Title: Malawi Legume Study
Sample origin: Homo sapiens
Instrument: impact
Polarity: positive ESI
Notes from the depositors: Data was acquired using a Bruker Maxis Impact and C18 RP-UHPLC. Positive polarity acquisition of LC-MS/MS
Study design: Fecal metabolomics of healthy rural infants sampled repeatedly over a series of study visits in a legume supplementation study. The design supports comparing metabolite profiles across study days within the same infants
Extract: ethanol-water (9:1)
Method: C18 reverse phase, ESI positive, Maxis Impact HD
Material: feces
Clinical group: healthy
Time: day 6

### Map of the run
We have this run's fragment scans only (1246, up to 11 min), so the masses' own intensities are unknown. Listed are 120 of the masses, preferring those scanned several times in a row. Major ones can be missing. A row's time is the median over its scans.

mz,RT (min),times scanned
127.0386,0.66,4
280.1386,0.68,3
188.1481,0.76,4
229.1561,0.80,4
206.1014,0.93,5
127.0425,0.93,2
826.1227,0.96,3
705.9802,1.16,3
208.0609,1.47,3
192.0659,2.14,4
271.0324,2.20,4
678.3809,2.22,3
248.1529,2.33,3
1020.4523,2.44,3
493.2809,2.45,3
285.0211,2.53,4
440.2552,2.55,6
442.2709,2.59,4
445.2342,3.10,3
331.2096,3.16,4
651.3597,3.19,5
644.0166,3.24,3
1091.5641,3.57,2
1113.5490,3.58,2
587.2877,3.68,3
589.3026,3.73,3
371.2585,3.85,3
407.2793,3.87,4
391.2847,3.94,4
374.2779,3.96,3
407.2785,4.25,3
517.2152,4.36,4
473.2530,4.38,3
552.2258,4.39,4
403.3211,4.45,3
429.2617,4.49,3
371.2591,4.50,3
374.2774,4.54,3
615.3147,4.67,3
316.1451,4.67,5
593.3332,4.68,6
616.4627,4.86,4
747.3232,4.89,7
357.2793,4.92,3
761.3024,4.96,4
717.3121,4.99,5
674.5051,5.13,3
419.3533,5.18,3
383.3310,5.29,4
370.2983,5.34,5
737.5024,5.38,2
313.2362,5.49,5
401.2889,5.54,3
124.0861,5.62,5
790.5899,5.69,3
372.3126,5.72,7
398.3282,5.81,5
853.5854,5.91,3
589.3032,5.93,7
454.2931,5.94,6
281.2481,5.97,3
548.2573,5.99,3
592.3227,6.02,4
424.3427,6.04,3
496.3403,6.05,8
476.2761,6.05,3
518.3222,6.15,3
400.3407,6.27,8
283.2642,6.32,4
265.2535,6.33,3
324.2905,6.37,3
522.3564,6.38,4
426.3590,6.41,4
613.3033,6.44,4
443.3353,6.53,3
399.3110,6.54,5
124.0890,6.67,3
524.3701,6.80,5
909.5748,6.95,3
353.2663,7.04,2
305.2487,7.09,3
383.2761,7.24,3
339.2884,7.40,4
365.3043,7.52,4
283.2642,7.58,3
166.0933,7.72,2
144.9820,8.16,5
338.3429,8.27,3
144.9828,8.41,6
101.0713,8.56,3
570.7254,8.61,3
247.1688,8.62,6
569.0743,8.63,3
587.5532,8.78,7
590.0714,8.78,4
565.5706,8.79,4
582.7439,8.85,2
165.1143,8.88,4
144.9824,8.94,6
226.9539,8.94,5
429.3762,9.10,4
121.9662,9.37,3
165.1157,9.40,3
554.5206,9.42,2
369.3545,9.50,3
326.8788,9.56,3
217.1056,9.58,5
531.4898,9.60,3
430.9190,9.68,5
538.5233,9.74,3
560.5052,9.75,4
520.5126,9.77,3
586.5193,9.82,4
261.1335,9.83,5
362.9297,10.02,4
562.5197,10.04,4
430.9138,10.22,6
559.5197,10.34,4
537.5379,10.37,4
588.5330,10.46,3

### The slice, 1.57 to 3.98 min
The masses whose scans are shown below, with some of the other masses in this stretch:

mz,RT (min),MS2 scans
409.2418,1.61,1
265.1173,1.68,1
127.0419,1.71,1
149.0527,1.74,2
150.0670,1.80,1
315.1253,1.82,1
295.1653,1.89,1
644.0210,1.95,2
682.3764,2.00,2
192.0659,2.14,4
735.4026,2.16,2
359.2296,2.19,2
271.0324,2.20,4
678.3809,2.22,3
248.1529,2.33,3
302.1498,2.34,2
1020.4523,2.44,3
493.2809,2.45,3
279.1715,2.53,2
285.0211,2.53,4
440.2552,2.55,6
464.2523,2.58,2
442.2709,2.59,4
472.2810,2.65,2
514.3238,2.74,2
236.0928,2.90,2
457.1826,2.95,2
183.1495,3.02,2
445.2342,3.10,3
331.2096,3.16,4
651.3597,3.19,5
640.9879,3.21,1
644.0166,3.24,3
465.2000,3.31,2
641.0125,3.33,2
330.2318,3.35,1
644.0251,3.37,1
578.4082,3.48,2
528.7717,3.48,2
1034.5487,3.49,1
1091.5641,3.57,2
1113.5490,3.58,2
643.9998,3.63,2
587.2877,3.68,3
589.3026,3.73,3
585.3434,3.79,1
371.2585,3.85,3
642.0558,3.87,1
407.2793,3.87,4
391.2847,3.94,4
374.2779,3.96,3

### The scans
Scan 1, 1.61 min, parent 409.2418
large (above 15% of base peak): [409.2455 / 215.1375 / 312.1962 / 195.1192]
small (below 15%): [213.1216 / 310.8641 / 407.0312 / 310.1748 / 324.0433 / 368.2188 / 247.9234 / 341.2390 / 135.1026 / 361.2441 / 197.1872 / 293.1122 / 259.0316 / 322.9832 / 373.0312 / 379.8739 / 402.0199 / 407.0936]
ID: Tentative composition C20H33N4O5+. A better scan would help confirm this.

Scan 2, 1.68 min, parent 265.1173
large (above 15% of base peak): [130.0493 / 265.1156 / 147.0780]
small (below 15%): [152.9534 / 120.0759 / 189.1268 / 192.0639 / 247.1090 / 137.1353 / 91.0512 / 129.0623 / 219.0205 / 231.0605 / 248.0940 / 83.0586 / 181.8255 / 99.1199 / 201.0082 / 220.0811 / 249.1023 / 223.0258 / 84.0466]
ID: Tentatively Phenylacetylglutamine, NC(=O)CCC(NC(=O)Cc1ccccc1)C(=O)O or a related isomer (C13H16N2O4, [M+H]+). Confidence 0.60. Likely class: Carboxylic acids and derivatives.
Annotated peaks:
  91.0512 C2H7N2O2+
  130.0493 C5H8NO3+
  247.1090 C13H15N2O3+ loss of H2O
  265.1156 precursor
Ranked candidates for C13H16N2O4 [M+H]+:
  39% Phenylacetylglutamine, NC(=O)CCC(NC(=O)Cc1ccccc1)C(=O)O
  61% not listed

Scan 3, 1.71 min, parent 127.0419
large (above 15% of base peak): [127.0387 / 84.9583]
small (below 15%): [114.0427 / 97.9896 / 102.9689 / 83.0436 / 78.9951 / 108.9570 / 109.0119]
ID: Likely inorganic or metal-containing ion. Confidence 0.80.

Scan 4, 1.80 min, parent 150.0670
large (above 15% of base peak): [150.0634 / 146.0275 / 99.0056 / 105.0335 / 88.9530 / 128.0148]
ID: Tentative composition C7H8N3O+. A better scan would help confirm this.

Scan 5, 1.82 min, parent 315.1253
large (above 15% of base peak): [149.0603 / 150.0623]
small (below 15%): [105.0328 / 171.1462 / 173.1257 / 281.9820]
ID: Likely Diethylene glycol dibenzoate, O=C(OCCOCCOC(=O)c1ccccc1)c1ccccc1 (C18H18O5, [M+H]+). Confidence 0.86.
Annotated peaks:
  105.0328 C7H5O+ benzoyl
  149.0603 C9H9O2+
Ranked candidates for C18H18O5 [M+H]+:
  86% Diethylene glycol dibenzoate, O=C(OCCOCCOC(=O)c1ccccc1)c1ccccc1
  14% not listed

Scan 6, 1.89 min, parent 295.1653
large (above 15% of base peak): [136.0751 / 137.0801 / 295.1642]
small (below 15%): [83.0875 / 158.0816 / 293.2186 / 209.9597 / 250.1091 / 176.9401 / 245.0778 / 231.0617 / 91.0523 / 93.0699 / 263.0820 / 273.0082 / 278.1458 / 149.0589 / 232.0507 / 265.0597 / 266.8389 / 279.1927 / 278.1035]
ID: Tentatively H-Tyr-Leu-OH, CC(C)CC(NC(=O)C(N)Cc1ccc(O)cc1)C(=O)O or a related isomer (C15H22N2O4, [M+H]+). Confidence 0.51. Likely class: Carboxylic acids and derivatives.
Annotated peaks:
  93.0699 C7H9+
  136.0751 C8H10NO+
  149.0589 C9H9O2+
  158.0816 C7H12NO3+
  250.1091 C13H16NO4+ loss of C2H7N
  295.1642 precursor
Ranked candidates for C15H22N2O4 [M+H]+:
  10% H-Tyr-Leu-OH, CC(C)CC(NC(=O)C(N)Cc1ccc(O)cc1)C(=O)O
  90% not listed

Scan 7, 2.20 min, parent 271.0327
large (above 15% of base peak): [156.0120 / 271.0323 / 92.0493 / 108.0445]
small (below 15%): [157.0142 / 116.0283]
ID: Level 2: sulfamethizole | C9H10N4O2S2 | [M+H]+ | c1(S(=O)(=O)Nc2nnc(C)s2)ccc(N)cc1. (Benzenoids > Benzene and substituted derivatives).
Annotated peaks:
  92.0493 C6H6N+
  108.0445 C6H6NO+
  116.0283 C3H6N3S+
  156.0120 C6H6NO2S+
  271.0323 precursor

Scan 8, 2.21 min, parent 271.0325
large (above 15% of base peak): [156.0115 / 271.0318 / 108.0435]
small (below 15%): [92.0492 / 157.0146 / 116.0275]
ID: [M+H]+ of sulfamethizole (C9H10N4O2S2); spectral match. Cc1nnc(NS(=O)(=O)c2ccc(N)cc2)s1. Compound class: Benzenoids > Benzene and substituted derivatives.
Annotated peaks:
  92.0492 C6H6N+
  108.0435 C6H6NO+
  116.0275 C3H6N3S+
  156.0115 C6H6NO2S+
  271.0318 precursor

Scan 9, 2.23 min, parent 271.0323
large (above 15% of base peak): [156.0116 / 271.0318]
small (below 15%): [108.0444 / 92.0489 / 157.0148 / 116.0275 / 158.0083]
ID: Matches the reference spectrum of sulfamethizole. Formula C9H10N4O2S2, ion [M+H]+, structure Cc1nnc(NS(=O)(=O)c2ccc(N)cc2)s1. Belongs to Benzene and substituted derivatives.
Annotated peaks:
  92.0489 C6H6N+
  108.0444 C6H6NO+
  116.0275 C3H6N3S+
  156.0116 C6H6NO2S+
  158.0083 C6H8NS2+
  271.0318 precursor

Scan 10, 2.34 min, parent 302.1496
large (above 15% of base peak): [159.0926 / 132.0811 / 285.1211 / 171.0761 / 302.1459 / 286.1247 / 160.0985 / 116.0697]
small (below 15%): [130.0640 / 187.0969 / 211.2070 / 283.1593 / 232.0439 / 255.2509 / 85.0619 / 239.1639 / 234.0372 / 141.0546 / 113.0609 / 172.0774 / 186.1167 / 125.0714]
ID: [M+H]+ of C16H19N3O3: trp-pro, NC(Cc1c[nH]c2ccccc12)C(=O)N1CCCC1C(=O)O, or an isomer much like it. Confidence 0.91. Likely class: Carboxylic acids and derivatives.
Annotated peaks:
  113.0609 C6H9O2+
  116.0697 C5H10NO2+
  125.0714 C6H9N2O+
  130.0640 C9H8N+
  132.0811 C9H10N+
  141.0546 C7H9O3+
  159.0926 C10H11N2+
  171.0761 C7H11N2O3+

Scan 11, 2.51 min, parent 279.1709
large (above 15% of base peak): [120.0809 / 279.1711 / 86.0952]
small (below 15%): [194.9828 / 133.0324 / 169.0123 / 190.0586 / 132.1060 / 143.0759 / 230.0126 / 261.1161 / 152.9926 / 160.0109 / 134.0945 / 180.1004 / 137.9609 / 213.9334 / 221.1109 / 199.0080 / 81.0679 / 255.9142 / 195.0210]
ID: Likely formula C15H22N2O3 ([M+H]+, ion C15H23N2O3+). Confidence 0.95. Likely class: Carboxylic acids and derivatives.
Annotated peaks:
  120.0809 C8H10N+
  279.1711 precursor
Ranked candidates for C15H22N2O3 [M+H]+:
  15% H-Phe-Leu-OH, CC(C)CC(NC(=O)C(N)Cc1ccccc1)C(=O)O
  4% Phenylalanylisoleucine, CCC(C)C(NC(=O)C(N)Cc1ccccc1)C(=O)O
  81% not listed

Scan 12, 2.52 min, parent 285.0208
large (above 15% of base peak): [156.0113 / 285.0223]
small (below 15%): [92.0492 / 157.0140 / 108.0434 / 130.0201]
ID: Tentative: Sulfachloropyridazine (C10H9ClN4O2S, [M+H]+), Nc1ccc(S(=O)(=O)Nc2ccc(Cl)nn2)cc1, or a close isomer. Ambiguous: Sulfaclozine (Nc1ccc(S(=O)(=O)Nc2cncc(Cl)n2)cc1) fits too. Belongs to Benzenoids > Benzene and substituted derivatives.
Annotated peaks:
  92.0492 C6H6N+
  156.0113 C6H6NO2S+
  285.0223 precursor

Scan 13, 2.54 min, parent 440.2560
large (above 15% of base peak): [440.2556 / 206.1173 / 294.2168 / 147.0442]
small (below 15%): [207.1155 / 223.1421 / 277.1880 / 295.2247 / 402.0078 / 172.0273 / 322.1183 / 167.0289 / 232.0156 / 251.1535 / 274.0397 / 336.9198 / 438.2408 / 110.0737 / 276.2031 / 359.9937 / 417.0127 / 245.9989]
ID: Likely formula C25H33N3O4 ([M+H]+, ion C25H34N3O4+). Confidence 0.92.
Annotated peaks:
  147.0442 C9H7O2+
  206.1173 C12H16NO2+
  207.1155 C16H15+
  251.1535 C17H19N2+
  294.2168 C16H28N3O2+
  440.2556 precursor
Ranked candidates for C25H33N3O4 [M+H]+:
  12% O=C(C=Cc1ccc(O)cc1)NCCCCNCCCNC(=O)CCc1ccc(O)cc1 (in silico)
  4% NCCCCN(CCCNC(=O)CCc1ccc(O)cc1)C(=O)C=Cc1ccc(O)cc1 (in silico)
  84% not listed

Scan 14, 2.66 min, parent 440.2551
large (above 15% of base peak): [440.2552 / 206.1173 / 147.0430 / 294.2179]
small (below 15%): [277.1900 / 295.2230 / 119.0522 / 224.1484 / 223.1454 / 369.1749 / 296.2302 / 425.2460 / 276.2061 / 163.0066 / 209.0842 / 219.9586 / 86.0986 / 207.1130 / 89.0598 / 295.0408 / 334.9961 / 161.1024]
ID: Likely formula C25H33N3O4 ([M+H]+, ion C25H34N3O4+). Confidence 0.94. Likely class: Cinnamic acids and derivatives.
Annotated peaks:
  206.1173 C12H16NO2+
  207.1130 C11H15N2O2+
  223.1454 C12H19N2O2+
  276.2061 C16H26N3O+
  277.1900 C16H25N2O2+
  294.2179 C16H28N3O2+
  440.2552 precursor
Ranked candidates for C25H33N3O4 [M+H]+:
  13% NCCCCN(CCCNC(=O)CCc1ccc(O)cc1)C(=O)C=Cc1ccc(O)cc1 (in silico)
  9% O=C(C=Cc1ccc(O)cc1)NCCCCNCCCNC(=O)CCc1ccc(O)cc1 (in silico)
  78% not listed

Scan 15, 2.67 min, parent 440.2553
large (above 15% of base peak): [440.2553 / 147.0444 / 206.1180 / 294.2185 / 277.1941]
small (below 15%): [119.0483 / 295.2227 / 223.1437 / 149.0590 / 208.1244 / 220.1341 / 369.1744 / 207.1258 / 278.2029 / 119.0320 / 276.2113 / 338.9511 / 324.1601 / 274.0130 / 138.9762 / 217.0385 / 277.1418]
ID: Likely formula C25H33N3O4 ([M+H]+, ion C25H34N3O4+). Confidence 0.96. Likely class: Cinnamic acids and derivatives.
Annotated peaks:
  119.0483 C8H7O+
  147.0444 C9H7O2+
  149.0590 C9H9O2+
  206.1180 C12H16NO2+
  220.1341 C13H18NO2+
  223.1437 C12H19N2O2+
  277.1941 C21H25+
  294.2185 C16H28N3O2+
  324.1601 C20H22NO3+
  440.2553 precursor
Ranked candidates for C25H33N3O4 [M+H]+:
  13% NCCCCN(CCCNC(=O)CCc1ccc(O)cc1)C(=O)C=Cc1ccc(O)cc1 (in silico)
  9% O=C(C=Cc1ccc(O)cc1)NCCCCNCCCNC(=O)CCc1ccc(O)cc1 (in silico)
  78% not listed

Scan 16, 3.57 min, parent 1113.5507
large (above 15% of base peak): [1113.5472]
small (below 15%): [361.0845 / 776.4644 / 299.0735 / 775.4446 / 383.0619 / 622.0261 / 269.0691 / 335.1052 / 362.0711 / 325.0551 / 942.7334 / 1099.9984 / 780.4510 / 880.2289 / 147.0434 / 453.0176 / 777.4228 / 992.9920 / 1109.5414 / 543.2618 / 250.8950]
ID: Likely formula C53H86O23 ([M+Na]+, ion C53H86NaO23+). This ion alone may not settle the call. Confidence 0.91.
Annotated peaks:
  147.0434 C9H7O2+
  299.0735 C11H16NaO8+
  383.0619 C16H15O11+
  1113.5472 precursor

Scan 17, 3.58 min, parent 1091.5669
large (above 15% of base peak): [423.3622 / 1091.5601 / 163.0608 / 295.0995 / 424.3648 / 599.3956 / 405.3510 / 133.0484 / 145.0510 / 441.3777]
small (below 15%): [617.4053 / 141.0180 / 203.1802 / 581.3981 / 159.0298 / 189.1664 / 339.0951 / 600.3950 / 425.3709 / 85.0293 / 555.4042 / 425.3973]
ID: Comes out with scan 16, and together they fit one molecule, C53H86O23, as [M+Na]+ there and [M+H]+ here. The ion is then C53H87O23+.
Annotated peaks:
  85.0293 C4H5O2+
  133.0484 C5H9O4+
  141.0180 C6H5O4+
  159.0298 C6H7O5+
  163.0608 C6H11O5+
  203.1802 C15H23+
  339.0951 C12H19O11+
  405.3510 C30H45+
  423.3622 C30H47O+
  425.3973 C27H53O3+
  617.4053 C36H57O8+
  1091.5601 precursor
Ranked candidates for C53H86O23 [M+H]+:
  9% CC1(C)CC(OC2OCC(O)C(O)C2O)C2(C)CCC3(C)C(=CCC4C5(C)CCC(OC6OC(C(=O)O)C(O)C(O)C6OC6OC(CO)C(O)C(O)C6OC6OC(CO)C(O)C(O)C6O)C(C)(CO)C5CCC43C)C2C1 (in silico)
  8% CC1(C)CC2C3=CCC4C5(C)CCC(OC6OC(C(=O)O)C(O)C(O)C6OC6OC(CO)C(O)C(O)C6OC6OC(CO)C(O)C(O)C6O)C(C)(CO)C5CCC4(C)C3(C)CCC2(C)CC1OC1OCC(O)C(O)C1O
  83% not listed

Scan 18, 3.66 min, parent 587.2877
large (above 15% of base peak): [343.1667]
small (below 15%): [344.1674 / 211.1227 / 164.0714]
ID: Likely formula C33H38N4O6 ([M+H]+, ion C33H39N4O6+). Confidence 0.98. Likely class: Tetrapyrroles and derivatives.
Annotated peaks:
  164.0714 C9H10NO2+
  211.1227 C14H15N2+
Ranked candidates for C33H38N4O6 [M+H]+:
  13% C=CC1=C(C)C(Cc2[nH]c(C=C3N=C(CC4NC(=O)C(C)=C4C=C)C(C)=C3CCC(=O)O)c(CCC(=O)O)c2C)NC1=O (in silico)
  87% not listed

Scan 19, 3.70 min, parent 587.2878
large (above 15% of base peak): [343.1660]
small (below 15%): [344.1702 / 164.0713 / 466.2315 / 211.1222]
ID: Likely formula C33H38N4O6 ([M+H]+, ion C33H39N4O6+). Confidence 0.98. Likely class: Tetrapyrroles and derivatives.
Annotated peaks:
  164.0713 C9H10NO2+
  343.1660 C19H23N2O4+
Ranked candidates for C33H38N4O6 [M+H]+:
  13% C=CC1=C(C)C(Cc2[nH]c(C=C3N=C(CC4NC(=O)C(C)=C4C=C)C(C)=C3CCC(=O)O)c(CCC(=O)O)c2C)NC1=O (in silico)
  87% not listed

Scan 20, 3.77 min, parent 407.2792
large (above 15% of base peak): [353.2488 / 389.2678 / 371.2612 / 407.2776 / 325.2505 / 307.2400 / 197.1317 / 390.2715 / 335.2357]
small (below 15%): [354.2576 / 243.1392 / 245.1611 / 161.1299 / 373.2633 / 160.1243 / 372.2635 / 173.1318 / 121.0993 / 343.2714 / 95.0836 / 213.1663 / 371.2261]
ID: The ion is C24H39O5+. Confidence 1.00. Likely class: Steroids and steroid derivatives.
Annotated peaks:
  173.1318 C13H17+
  197.1317 C15H17+
  307.2400 C23H31+
  325.2505 C23H33O+
  335.2357 C24H31O+
  353.2488 C24H33O2+ loss of 3 H2O
  371.2612 C24H35O3+ loss of 2 H2O
  389.2678 C24H37O4+ loss of H2O
  407.2776 precursor

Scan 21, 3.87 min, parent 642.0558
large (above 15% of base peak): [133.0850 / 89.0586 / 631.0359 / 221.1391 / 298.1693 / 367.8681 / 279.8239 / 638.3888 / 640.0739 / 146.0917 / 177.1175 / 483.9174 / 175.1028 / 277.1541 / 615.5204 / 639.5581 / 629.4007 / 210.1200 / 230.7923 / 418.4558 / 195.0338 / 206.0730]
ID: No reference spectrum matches. No confident formula. Low-mass fragments fit 146.0917 C5H12N3O2+, 89.0586 C4H9O2+. Commonly read as 89.0586 (polyethylene glycol unit), though other structures fit.

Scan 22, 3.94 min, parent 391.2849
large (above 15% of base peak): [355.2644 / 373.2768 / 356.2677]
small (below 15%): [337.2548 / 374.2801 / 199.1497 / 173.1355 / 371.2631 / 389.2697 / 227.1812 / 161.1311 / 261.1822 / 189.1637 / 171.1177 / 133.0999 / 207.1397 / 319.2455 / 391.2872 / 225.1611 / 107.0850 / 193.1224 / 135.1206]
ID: C24H40O5, [M+H-H2O]+: cholic acid or an isomer (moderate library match). C(CC(=O)O)C(C)C1CCC2C3C(O)CC4CC(O)CCC4(C)C3CC(O)C12C. Class: Lipids and lipid-like molecules > Steroids and steroid derivatives.
Annotated peaks:
  107.0850 C8H11+
  171.1177 C13H15+
  193.1224 C12H17O2+
  199.1497 C15H19+
  207.1397 C13H19O2+
  227.1812 C17H23+
  337.2548 C24H33O+ loss of 3 H2O
  355.2644 C24H35O2+ loss of 2 H2O
  373.2768 C24H37O3+ loss of H2O
  391.2872 precursor

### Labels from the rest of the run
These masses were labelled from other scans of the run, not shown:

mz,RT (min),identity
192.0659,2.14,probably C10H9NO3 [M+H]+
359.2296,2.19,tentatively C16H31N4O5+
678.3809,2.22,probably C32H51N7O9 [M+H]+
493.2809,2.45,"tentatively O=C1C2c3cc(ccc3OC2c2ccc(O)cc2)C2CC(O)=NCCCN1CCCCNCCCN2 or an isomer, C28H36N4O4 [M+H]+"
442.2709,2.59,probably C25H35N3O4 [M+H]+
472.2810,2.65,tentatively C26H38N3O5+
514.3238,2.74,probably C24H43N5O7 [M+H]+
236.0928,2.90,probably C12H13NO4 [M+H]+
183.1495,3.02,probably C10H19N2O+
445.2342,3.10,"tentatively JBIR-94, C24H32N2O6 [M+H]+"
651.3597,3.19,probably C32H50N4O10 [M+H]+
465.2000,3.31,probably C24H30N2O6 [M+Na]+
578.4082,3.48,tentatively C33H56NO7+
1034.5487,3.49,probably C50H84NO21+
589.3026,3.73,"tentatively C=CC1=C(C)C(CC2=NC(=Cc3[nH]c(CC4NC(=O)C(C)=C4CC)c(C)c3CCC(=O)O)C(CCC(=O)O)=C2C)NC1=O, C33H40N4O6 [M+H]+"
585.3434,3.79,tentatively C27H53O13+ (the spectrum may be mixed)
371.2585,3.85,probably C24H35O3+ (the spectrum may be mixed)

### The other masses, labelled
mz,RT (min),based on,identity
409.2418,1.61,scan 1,tentatively C20H33N4O5+
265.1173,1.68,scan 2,"tentatively Phenylacetylglutamine or an isomer, C13H16N2O4 [M+H]+"
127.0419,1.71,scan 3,probably an inorganic or metal-containing ion
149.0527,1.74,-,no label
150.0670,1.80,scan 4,tentatively C7H8N3O+
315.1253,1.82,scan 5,"likely Diethylene glycol dibenzoate, C18H18O5 [M+H]+, usually a lab contaminant"
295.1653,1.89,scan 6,"tentatively H-Tyr-Leu-OH or an isomer, C15H22N2O4 [M+H]+"
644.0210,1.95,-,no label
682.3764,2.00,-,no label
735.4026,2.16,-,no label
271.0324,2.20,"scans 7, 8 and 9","putatively sulfamethizole, C9H10N4O2S2 [M+H]+, often an added standard"
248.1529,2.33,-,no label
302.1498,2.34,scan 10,"trp-pro or an isomer, C16H19N3O3 [M+H]+"
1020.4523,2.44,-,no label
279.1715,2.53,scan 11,probably C15H22N2O3 [M+H]+
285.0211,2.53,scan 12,"tentatively Sulfachloropyridazine or an isomer, C10H9ClN4O2S [M+H]+, often an added standard"
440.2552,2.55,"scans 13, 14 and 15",probably C25H33N3O4 [M+H]+
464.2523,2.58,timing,probably [M+Na]+ of the molecule that gives 442.2709 (C25H35N3O4)
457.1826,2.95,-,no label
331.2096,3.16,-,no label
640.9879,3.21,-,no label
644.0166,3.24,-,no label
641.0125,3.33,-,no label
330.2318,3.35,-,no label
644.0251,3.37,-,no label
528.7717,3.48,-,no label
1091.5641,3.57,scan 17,probably C53H86O23 [M+H]+
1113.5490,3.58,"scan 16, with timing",probably [M+Na]+ of the molecule that gives 1091.5641 (C53H86O23)
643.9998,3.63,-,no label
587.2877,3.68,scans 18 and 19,probably C33H38N4O6 [M+H]+
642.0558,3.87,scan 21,no label
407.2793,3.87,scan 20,C24H39O5+
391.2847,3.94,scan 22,"tentatively cholic acid or an isomer, C24H40O5 [M+H-H2O]+"
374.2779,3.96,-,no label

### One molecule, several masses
- At 2.59 min, 2 masses probably come from one molecule, C25H35N3O4: 442.2709 [M+H]+ and 464.2523 [M+Na]+.
- At 3.57 min, 2 masses probably come from one molecule, C53H86O23: 1091.5641 [M+H]+ and 1113.5490 [M+Na]+.